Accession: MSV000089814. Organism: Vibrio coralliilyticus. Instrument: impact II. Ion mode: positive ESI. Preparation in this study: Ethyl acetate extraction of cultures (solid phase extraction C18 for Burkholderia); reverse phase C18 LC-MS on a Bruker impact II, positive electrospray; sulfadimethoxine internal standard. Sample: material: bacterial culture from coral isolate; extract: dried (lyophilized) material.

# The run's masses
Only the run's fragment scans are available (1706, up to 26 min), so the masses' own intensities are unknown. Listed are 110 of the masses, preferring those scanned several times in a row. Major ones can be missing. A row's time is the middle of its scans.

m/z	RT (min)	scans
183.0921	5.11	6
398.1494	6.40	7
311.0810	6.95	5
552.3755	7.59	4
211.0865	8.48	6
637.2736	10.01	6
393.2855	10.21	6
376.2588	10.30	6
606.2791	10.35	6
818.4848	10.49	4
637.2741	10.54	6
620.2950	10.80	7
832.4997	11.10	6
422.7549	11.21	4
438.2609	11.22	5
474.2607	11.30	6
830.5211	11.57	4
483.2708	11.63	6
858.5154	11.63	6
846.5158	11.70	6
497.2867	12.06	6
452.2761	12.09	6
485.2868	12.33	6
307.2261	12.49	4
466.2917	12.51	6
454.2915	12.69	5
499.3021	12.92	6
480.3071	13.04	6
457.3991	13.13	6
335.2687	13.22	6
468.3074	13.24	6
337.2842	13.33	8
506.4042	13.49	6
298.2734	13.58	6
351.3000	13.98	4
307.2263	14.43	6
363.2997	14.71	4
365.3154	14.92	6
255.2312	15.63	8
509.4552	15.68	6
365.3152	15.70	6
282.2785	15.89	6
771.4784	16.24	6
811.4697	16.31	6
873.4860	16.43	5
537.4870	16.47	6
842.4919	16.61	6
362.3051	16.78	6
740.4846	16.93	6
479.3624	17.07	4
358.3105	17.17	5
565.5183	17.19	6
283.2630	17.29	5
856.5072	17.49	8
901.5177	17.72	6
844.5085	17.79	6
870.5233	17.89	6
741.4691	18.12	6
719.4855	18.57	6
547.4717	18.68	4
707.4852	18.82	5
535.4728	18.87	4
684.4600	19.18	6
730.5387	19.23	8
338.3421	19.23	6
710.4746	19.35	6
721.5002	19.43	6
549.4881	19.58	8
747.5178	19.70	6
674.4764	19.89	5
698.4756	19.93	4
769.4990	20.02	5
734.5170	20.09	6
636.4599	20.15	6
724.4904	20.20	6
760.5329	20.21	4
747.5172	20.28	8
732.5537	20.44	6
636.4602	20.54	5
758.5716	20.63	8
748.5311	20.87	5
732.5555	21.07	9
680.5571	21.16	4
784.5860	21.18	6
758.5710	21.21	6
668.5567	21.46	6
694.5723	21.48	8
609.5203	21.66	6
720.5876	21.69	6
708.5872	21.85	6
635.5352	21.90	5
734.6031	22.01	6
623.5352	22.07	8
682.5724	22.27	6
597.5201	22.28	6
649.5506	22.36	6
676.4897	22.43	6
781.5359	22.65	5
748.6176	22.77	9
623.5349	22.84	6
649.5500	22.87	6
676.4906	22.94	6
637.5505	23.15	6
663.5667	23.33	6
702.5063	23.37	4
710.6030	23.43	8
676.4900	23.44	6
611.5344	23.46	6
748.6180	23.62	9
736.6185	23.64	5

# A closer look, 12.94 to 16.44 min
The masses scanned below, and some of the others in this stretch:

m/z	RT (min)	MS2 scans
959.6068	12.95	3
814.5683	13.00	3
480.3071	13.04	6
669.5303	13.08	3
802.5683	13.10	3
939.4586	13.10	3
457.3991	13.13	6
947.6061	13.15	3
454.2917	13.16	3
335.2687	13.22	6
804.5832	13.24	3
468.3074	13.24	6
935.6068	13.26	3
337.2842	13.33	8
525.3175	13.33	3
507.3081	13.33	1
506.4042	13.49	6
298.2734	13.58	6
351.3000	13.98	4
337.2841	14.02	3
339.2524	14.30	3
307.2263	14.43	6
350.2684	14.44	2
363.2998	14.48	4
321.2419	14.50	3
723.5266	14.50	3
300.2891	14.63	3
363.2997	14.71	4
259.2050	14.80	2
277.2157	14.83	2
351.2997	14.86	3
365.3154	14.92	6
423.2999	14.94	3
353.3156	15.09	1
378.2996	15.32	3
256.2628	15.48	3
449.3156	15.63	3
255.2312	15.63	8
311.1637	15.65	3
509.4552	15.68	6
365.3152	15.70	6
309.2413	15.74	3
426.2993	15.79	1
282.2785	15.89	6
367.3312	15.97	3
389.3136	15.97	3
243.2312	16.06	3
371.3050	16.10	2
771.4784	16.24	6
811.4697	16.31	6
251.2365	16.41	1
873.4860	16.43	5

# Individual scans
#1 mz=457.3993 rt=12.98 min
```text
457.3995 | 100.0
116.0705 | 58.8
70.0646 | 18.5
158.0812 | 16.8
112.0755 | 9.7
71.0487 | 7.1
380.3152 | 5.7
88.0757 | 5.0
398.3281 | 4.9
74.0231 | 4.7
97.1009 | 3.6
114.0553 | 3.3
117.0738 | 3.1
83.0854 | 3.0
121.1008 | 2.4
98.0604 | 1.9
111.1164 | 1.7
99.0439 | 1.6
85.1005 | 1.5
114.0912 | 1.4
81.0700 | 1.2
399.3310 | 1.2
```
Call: By mass alone: 116.0705 C5H10NO2+, 114.0553 C5H8NO2+, 97.1009 C7H13+, 88.0757 C4H10NO+, 83.0854 C6H11+, 74.0231 C2H4NO2+, 70.0646 C4H8N+. Formula candidates: C26H53N2O4+, score 0.40.

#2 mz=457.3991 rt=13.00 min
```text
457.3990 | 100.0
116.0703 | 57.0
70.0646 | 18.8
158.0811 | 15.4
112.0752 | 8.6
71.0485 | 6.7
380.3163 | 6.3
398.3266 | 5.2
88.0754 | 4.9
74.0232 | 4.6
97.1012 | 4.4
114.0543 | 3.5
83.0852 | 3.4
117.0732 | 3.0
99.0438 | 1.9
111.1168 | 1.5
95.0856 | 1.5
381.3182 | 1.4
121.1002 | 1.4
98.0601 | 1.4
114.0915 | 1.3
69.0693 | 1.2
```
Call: By mass alone: 116.0703 C5H10NO2+, 114.0543 C5H8NO2+, 97.1012 C7H13+, 88.0754 C4H10NO+, 83.0852 C6H11+, 74.0232 C2H4NO2+, 70.0646 C4H8N+. Formula candidates: C26H53N2O4+, score 0.44.

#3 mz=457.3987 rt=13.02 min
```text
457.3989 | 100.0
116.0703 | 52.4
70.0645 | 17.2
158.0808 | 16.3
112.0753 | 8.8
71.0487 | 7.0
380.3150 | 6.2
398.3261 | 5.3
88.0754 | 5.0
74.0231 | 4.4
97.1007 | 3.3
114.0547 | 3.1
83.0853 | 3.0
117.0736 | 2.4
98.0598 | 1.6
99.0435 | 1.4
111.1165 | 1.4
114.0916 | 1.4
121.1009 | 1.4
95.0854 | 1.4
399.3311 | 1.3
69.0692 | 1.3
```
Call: Neutral losses: C3H9N to 398.3261. By mass alone: 116.0703 C5H10NO2+, 114.0547 C5H8NO2+, 97.1007 C7H13+, 88.0754 C4H10NO+, 83.0853 C6H11+, 74.0231 C2H4NO2+, 70.0645 C4H8N+. Formula candidates: C26H53N2O4+, score 0.44.

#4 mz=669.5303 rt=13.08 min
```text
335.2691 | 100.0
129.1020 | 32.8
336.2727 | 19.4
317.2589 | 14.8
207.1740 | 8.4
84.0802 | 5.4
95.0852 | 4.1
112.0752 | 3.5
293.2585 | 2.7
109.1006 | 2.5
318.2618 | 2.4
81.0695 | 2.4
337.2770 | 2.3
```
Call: Best ion formula, uncertain: C40H69N4O4+. Estimated probability 0.74. Likely class: Carboxylic acids and derivatives.
Peaks:
84.0802 C5H10N+
95.0852 C7H11+
129.1020 C6H13N2O+
207.1740 C14H23O+
317.2589 C20H33N2O+
335.2691 C20H35N2O2+

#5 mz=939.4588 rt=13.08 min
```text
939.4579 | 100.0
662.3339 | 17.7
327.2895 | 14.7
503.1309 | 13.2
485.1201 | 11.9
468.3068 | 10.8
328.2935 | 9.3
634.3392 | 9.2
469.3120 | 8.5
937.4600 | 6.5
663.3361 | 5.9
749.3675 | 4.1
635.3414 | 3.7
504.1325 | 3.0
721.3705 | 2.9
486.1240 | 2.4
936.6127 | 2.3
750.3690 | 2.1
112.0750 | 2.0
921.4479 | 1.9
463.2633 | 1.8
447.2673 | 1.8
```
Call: Neutral losses: H2O to 921.4479.

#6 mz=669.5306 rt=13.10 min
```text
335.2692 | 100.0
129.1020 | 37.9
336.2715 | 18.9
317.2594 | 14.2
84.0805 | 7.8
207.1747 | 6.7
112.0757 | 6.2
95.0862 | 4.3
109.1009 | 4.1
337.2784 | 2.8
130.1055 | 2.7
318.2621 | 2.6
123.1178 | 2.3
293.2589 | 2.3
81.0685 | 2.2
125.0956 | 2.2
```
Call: Best ion formula, uncertain: C40H69N4O4+. Estimated probability 0.74.
Peaks:
84.0805 C5H10N+
95.0862 C7H11+
109.1009 C8H13+
112.0757 C6H10NO+
129.1020 C6H13N2O+
207.1747 C14H23O+
317.2594 C20H33N2O+
335.2692 C20H35N2O2+

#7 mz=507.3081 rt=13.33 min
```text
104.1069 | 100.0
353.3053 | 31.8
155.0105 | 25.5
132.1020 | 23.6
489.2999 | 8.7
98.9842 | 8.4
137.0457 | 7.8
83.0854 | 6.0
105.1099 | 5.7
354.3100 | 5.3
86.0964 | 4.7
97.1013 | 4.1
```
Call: Composition C25H48O8P+; not identified further. This ion alone may not settle the call.

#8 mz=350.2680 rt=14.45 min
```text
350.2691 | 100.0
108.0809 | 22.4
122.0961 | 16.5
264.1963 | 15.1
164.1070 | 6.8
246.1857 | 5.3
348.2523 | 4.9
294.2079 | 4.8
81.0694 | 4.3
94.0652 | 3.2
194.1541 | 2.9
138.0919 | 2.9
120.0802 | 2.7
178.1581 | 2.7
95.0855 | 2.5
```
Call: Composition C21H36NO3+; not identified further. Estimated probability 0.96.
Peaks:
81.0694 C6H9+
94.0652 C6H8N+
95.0855 C7H11+
108.0809 C7H10N+
120.0802 C8H10N+
122.0961 C8H12N+
138.0919 C8H12NO+
164.1070 C10H14NO+ (C11H22O2 lost)
178.1581 C12H20N+ (C9H16O3 lost)
194.1541 C12H20NO+ (C9H16O2 lost)
246.1857 C16H24NO+ (C5H12O2 lost)
264.1963 C16H26NO2+ (C5H10O lost)
294.2079 C17H28NO3+ (C4H8 lost)
350.2691 precursor

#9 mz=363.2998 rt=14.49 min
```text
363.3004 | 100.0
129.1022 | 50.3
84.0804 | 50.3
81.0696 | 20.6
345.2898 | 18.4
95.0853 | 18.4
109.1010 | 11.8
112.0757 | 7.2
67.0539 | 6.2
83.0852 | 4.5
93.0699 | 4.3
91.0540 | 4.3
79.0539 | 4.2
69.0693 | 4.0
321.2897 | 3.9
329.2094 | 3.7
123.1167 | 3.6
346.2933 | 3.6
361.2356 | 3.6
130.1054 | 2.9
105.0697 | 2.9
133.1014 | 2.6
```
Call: Composition C22H39N2O2+; not identified further. Estimated probability 0.99. Likely class: Carboxylic acids and derivatives.
Peaks:
67.0539 C5H7+
69.0693 C5H9+
79.0539 C6H7+
81.0696 C6H9+
83.0852 C6H11+
84.0804 C5H10N+
91.0540 C7H7+
93.0699 C7H9+
95.0853 C7H11+
105.0697 C8H9+
109.1010 C8H13+
112.0757 C6H10NO+
123.1167 C9H15+
129.1022 C6H13N2O+
133.1014 C10H13+
321.2897 C20H37N2O+ (C2H2O lost)
345.2898 C22H37N2O+ (H2O lost)
363.3004 precursor

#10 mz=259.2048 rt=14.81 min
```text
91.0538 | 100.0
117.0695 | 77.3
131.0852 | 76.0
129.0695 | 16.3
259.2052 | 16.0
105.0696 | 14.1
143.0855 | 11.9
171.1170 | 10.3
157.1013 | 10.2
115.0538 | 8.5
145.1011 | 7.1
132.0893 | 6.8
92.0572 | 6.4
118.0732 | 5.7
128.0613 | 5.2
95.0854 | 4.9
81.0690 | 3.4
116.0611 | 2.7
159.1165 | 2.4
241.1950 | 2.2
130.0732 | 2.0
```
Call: Composition C18H27O+; not identified further. Estimated probability 1.00.
Peaks:
91.0538 C7H7+ (C11H20O lost)
95.0854 C7H11+ (C11H16O lost)
105.0696 C8H9+ (C10H18O lost)
115.0538 C9H7+ (C9H20O lost)
117.0695 C9H9+ (C9H18O lost)
129.0695 C10H9+ (C8H18O lost)
131.0852 C10H11+ (C8H16O lost)
143.0855 C11H11+ (C7H16O lost)
145.1011 C11H13+ (C7H14O lost)
157.1013 C12H13+ (C6H14O lost)
171.1170 C13H15+ (C5H12O lost)
259.2052 precursor

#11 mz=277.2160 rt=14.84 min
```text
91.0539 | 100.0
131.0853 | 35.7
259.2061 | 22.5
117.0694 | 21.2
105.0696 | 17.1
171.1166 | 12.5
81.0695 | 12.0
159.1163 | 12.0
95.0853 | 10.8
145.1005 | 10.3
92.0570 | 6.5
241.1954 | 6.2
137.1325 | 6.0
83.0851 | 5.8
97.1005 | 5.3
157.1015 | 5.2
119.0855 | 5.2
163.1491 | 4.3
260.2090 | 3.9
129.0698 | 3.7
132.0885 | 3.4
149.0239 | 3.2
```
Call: Composition C18H29O2+; not identified further. Estimated probability 0.99.
Peaks:
81.0695 C6H9+ (C12H20O2 lost)
83.0851 C6H11+ (C12H18O2 lost)
91.0539 C7H7+ (C11H22O2 lost)
95.0853 C7H11+ (C11H18O2 lost)
97.1005 C7H13+ (C11H16O2 lost)
105.0696 C8H9+ (C10H20O2 lost)
117.0694 C9H9+ (C9H20O2 lost)
119.0855 C9H11+ (C9H18O2 lost)
131.0853 C10H11+ (C8H18O2 lost)
137.1325 C10H17+ (C8H12O2 lost)
145.1005 C11H13+ (C7H16O2 lost)
159.1163 C12H15+ (C6H14O2 lost)
163.1491 C12H19+ (C6H10O2 lost)
241.1954 C18H25+ (2 H2O lost)
259.2061 C18H27O+ (H2O lost)
Candidates for C18H28O2 [M+H]+, with the chance of each:
12-Phenyldodecanoic acid, O=C(O)CCCCCCCCCCCc1ccccc1 (29%)
other (71%)

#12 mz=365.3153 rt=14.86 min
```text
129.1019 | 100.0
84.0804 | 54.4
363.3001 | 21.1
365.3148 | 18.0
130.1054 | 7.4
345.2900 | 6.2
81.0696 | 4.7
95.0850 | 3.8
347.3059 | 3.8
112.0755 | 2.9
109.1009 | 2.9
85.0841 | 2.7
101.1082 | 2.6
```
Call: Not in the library, but it fragments like FA 16:1 amide of lysine offset by -18.0106 = -H2O. (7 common, 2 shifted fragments) That gives C22H41N2O2+. The formula is firmer than the structure.
Peaks:
81.0696 C6H9+
84.0804 C5H10N+
95.0850 C7H11+
101.1082 C5H13N2+
109.1009 C8H13+
112.0755 C6H10NO+
129.1019 C6H13N2O+
347.3059 C22H39N2O+ (H2O lost)
365.3148 precursor

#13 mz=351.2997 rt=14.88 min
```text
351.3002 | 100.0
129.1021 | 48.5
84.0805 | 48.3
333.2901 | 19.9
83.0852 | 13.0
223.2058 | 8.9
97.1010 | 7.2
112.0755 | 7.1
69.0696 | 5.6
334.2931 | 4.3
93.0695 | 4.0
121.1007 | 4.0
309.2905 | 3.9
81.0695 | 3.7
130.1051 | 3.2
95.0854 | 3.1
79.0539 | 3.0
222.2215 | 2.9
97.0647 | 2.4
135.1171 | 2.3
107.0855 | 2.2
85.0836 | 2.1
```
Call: Ion C21H39N2O2+, likely [M+H]+ of C21H38N2O2; structure open. Estimated probability 0.89.
Peaks:
69.0696 C5H9+
79.0539 C6H7+
81.0695 C6H9+
83.0852 C6H11+
84.0805 C5H10N+
93.0695 C7H9+
95.0854 C7H11+
97.0647 C6H9O+
97.1010 C7H13+
107.0855 C8H11+
112.0755 C6H10NO+
121.1007 C9H13+
129.1021 C6H13N2O+
135.1171 C10H15+
222.2215 C15H28N+ (C6H11NO2 lost)
223.2058 C15H27O+ (C6H12N2O lost)
309.2905 C19H37N2O+ (C2H2O lost)
333.2901 C21H37N2O+ (H2O lost)
351.3002 precursor
Candidates for C21H38N2O2 [M+H]+, with the chance of each:
CCCCCCCCCCCCC=CC(=O)NC1CCCCNC1=O (in silico) (20%)
other (80%)

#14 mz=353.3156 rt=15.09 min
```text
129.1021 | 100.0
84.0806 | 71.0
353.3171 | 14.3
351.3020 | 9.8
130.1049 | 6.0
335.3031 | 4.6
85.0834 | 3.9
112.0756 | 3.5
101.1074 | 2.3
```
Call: Composition C21H41N2O2+; not identified further. Estimated probability 0.99. Likely class: Carboxylic acids and derivatives.
Peaks:
84.0806 C5H10N+
129.1021 C6H13N2O+
353.3171 precursor
Candidates, with the chance of each:
CCCCCCCCCCCCCCC(=O)NC1CCCCNC1=O as [M+H]+ (in silico) (12%)
6-amino-2-(pentadecanoylamino)hexanoic acid, CCCCCCCCCCCCCCC(=O)NC(CCCCN)C(=O)O as [M+H-H2O]+ (in silico) (5%)
other (83%)

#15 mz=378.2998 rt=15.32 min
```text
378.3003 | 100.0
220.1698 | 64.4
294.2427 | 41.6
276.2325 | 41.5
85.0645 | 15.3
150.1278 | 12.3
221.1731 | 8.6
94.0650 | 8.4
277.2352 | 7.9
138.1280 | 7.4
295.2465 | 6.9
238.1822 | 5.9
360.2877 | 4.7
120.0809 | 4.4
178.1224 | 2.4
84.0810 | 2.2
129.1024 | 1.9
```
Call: Composition C23H40NO3+; not identified further. Estimated probability 0.99.
Peaks:
85.0645 C5H9O+
94.0650 C6H8N+
120.0809 C8H10N+
138.1280 C9H16N+
150.1278 C10H16N+
220.1698 C14H22NO+ (C9H18O2 lost)
276.2325 C18H30NO+ (C5H10O2 lost)
294.2427 C18H32NO2+ (C5H8O lost)
360.2877 C23H38NO2+ (H2O lost)
378.3003 precursor

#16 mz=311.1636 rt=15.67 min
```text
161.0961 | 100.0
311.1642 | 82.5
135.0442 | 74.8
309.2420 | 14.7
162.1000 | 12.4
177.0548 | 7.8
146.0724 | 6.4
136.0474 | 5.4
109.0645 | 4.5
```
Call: Avobenzone, C20H22O3, [M+H]+, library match (level 2). SMILES c1cc(C(=O)CC(=O)c2ccc(C(C)(C)C)cc2)ccc1OC.
Peaks:
135.0442 C8H7O2+ methylenedioxybenzyl or methoxybenzoyl
161.0961 C11H13O+ (piece *C(=O)c1ccc(C(C)(C)C)cc1)
177.0548 C10H9O3+ (piece *C(=O)CC(=O)c1ccc(OC)cc1)
311.1642 precursor

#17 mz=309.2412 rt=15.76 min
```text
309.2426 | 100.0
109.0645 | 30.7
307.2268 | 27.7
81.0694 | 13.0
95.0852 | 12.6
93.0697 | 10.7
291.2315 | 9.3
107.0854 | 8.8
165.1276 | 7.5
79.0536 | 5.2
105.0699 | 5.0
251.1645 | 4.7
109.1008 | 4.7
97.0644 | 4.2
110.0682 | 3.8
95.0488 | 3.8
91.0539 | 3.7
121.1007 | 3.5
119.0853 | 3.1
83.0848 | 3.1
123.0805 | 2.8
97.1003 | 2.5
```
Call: Level 3: related to FA 18:3;O, with +CH2 (+14.0157 Da). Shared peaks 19, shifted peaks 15. Ion C19H33O3+, neutral C19H32O3. Treat the relationship as a lead only.
Peaks:
79.0536 C6H7+
81.0694 C6H9+
83.0848 C6H11+
91.0539 C7H7+
93.0697 C7H9+
95.0488 C6H7O+
95.0852 C7H11+
97.0644 C6H9O+
97.1003 C7H13+
105.0699 C8H9+
107.0854 C8H11+
109.0645 C7H9O+
109.1008 C8H13+
119.0853 C9H11+ (C10H22O3 lost)
121.1007 C9H13+ (C10H20O3 lost)
123.0805 C8H11O+ (C11H22O2 lost)
165.1276 C11H17O+ (C8H16O2 lost)
291.2315 C19H31O2+ (H2O lost)
309.2426 precursor

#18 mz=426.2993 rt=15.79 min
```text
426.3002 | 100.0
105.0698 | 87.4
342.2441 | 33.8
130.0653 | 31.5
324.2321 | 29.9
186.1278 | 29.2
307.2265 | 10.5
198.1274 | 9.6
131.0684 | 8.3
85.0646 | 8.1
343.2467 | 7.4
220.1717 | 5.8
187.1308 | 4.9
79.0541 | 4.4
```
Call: Composition C27H40NO3+; not identified further. Estimated probability 0.99.
Peaks:
79.0541 C6H7+
85.0646 C5H9O+
105.0698 C8H9+
130.0653 C9H8N+
186.1278 C13H16N+
198.1274 C14H16N+
307.2265 C19H31O3+ (C8H9N lost)
324.2321 C22H30NO+ (C5H10O2 lost)
342.2441 C22H32NO2+ (C5H8O lost)
426.3002 precursor

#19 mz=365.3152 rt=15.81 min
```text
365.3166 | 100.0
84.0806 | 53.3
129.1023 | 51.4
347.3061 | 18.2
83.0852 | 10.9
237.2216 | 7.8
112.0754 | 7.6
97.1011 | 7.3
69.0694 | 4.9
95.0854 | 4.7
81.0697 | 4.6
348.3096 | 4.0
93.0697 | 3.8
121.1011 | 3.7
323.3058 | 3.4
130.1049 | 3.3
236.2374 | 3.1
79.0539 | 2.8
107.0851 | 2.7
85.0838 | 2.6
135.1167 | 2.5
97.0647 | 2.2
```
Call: Composition C22H41N2O2+; not identified further. Estimated probability 0.99. Likely class: Carboxylic acids and derivatives.
Peaks:
69.0694 C5H9+
79.0539 C6H7+
81.0697 C6H9+
83.0852 C6H11+
84.0806 C5H10N+
93.0697 C7H9+
95.0854 C7H11+
97.0647 C6H9O+
97.1011 C7H13+
107.0851 C8H11+
112.0754 C6H10NO+
121.1011 C9H13+
129.1023 C6H13N2O+
135.1167 C10H15+
236.2374 C16H30N+ (C6H11NO2 lost)
237.2216 C16H29O+ (C6H12N2O lost)
323.3058 C20H39N2O+ (C2H2O lost)
347.3061 C22H39N2O+ (H2O lost)
365.3166 precursor

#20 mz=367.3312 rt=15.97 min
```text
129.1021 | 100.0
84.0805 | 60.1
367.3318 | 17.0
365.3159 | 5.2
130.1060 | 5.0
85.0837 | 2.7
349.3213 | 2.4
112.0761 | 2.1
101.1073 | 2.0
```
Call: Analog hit: Lys-C16:0 | CCCCCCCCCCCCCCCC(=O)NC(CCCCN)C(=O)O | [M+H]+ | delta -18.0106 | -H2O. 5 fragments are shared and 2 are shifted. That gives C22H43N2O2+. Most simply water lost: an anhydro form, or an in-source dehydration ion of the same compound, position undetermined. The scaffold is a hypothesis.
Peaks:
84.0805 C5H10N+
101.1073 C5H13N2+
112.0761 C6H10NO+
129.1021 C6H13N2O+
349.3213 C22H41N2O+ (H2O lost)
367.3318 precursor

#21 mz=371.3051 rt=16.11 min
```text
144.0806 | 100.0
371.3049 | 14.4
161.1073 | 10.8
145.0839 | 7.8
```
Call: Putatively tryptamine-C14:0 (C24H38N2O, [M+H]+): C(CCCCCCCCCCC)CC(=O)NCCc1c[nH]c2ccccc12 Branching and double-bond position are not determined by this spectrum.
Peaks:
144.0806 C10H10N+
161.1073 C10H13N2+
371.3049 precursor

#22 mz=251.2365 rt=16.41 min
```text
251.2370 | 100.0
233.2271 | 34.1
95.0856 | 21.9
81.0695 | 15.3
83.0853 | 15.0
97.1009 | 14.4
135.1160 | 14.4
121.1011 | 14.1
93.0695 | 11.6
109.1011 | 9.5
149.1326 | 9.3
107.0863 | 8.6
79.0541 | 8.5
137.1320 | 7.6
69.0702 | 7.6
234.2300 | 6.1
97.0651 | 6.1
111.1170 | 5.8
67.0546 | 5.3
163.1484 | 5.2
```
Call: Composition C17H31O+; not identified further. Estimated probability 1.00.
Peaks:
67.0546 C5H7+ (C12H24O lost)
69.0702 C5H9+ (C12H22O lost)
79.0541 C6H7+ (C11H24O lost)
81.0695 C6H9+ (C11H22O lost)
83.0853 C6H11+ (C11H20O lost)
93.0695 C7H9+ (C10H22O lost)
95.0856 C7H11+ (C10H20O lost)
97.0651 C6H9O+ (C11H22 lost)
97.1009 C7H13+ (C10H18O lost)
107.0863 C8H11+ (C9H20O lost)
109.1011 C8H13+ (C9H18O lost)
111.1170 C8H15+ (C9H16O lost)
121.1011 C9H13+ (C8H18O lost)
135.1160 C10H15+ (C7H16O lost)
137.1320 C10H17+ (C7H14O lost)
149.1326 C11H17+ (C6H14O lost)
163.1484 C12H19+ (C5H12O lost)
233.2271 C17H29+ (H2O lost)
251.2370 precursor

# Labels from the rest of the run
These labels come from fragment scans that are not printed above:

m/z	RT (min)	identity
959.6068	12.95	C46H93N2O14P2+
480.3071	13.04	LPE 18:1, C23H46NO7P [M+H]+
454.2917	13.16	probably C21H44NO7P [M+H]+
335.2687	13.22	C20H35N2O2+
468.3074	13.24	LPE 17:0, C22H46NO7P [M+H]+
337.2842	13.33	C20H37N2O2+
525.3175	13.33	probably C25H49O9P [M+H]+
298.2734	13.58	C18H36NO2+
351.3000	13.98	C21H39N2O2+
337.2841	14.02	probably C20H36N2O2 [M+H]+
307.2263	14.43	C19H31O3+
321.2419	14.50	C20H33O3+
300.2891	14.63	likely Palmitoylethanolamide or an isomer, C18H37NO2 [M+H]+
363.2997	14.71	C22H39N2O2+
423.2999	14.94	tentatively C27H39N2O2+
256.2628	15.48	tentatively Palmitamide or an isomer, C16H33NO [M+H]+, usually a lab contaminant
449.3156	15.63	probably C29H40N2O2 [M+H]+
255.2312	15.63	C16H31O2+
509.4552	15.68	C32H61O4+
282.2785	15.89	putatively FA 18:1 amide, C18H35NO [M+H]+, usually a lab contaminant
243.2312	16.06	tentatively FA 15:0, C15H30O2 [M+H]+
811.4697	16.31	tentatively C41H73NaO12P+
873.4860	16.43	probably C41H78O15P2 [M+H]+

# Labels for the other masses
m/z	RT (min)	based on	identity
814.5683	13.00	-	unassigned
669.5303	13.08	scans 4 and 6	tentatively C40H69N4O4+
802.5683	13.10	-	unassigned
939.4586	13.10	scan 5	unassigned
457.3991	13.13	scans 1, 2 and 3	unassigned
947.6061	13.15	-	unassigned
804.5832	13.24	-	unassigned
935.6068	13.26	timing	probably [2M+H]+ of the molecule that gives 468.3074 (LPE 17:0)
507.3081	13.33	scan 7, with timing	probably [M+H-H2O]+ of the molecule that gives 525.3175 (C25H49O9P)
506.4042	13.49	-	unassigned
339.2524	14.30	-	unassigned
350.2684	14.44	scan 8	C21H36NO3+
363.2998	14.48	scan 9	C22H39N2O2+
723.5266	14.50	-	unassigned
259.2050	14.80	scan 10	C18H27O+
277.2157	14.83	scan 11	C18H29O2+
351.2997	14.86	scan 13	probably C21H38N2O2 [M+H]+
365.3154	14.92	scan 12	C22H41N2O2+
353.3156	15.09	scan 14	C21H41N2O2+
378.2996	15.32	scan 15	C23H40NO3+
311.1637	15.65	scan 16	putatively Avobenzone, C20H22O3 [M+H]+
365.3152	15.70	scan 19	C22H41N2O2+
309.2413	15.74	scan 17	C19H33O3+
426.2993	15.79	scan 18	C27H40NO3+
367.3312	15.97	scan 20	C22H43N2O2+
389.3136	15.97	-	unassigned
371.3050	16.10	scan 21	putatively tryptamine-C14:0 or an isomer, C24H38N2O [M+H]+
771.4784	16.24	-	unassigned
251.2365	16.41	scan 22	C17H31O+

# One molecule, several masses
- At 13.24 min, 2 masses probably come from one molecule, LPE 17:0 (C22H46NO7P): 468.3074 [M+H]+ and 935.6068 [2M+H]+.
- At 13.33 min, 2 masses probably come from one molecule, C25H49O9P: 525.3175 [M+H]+ and 507.3081 [M+H-H2O]+.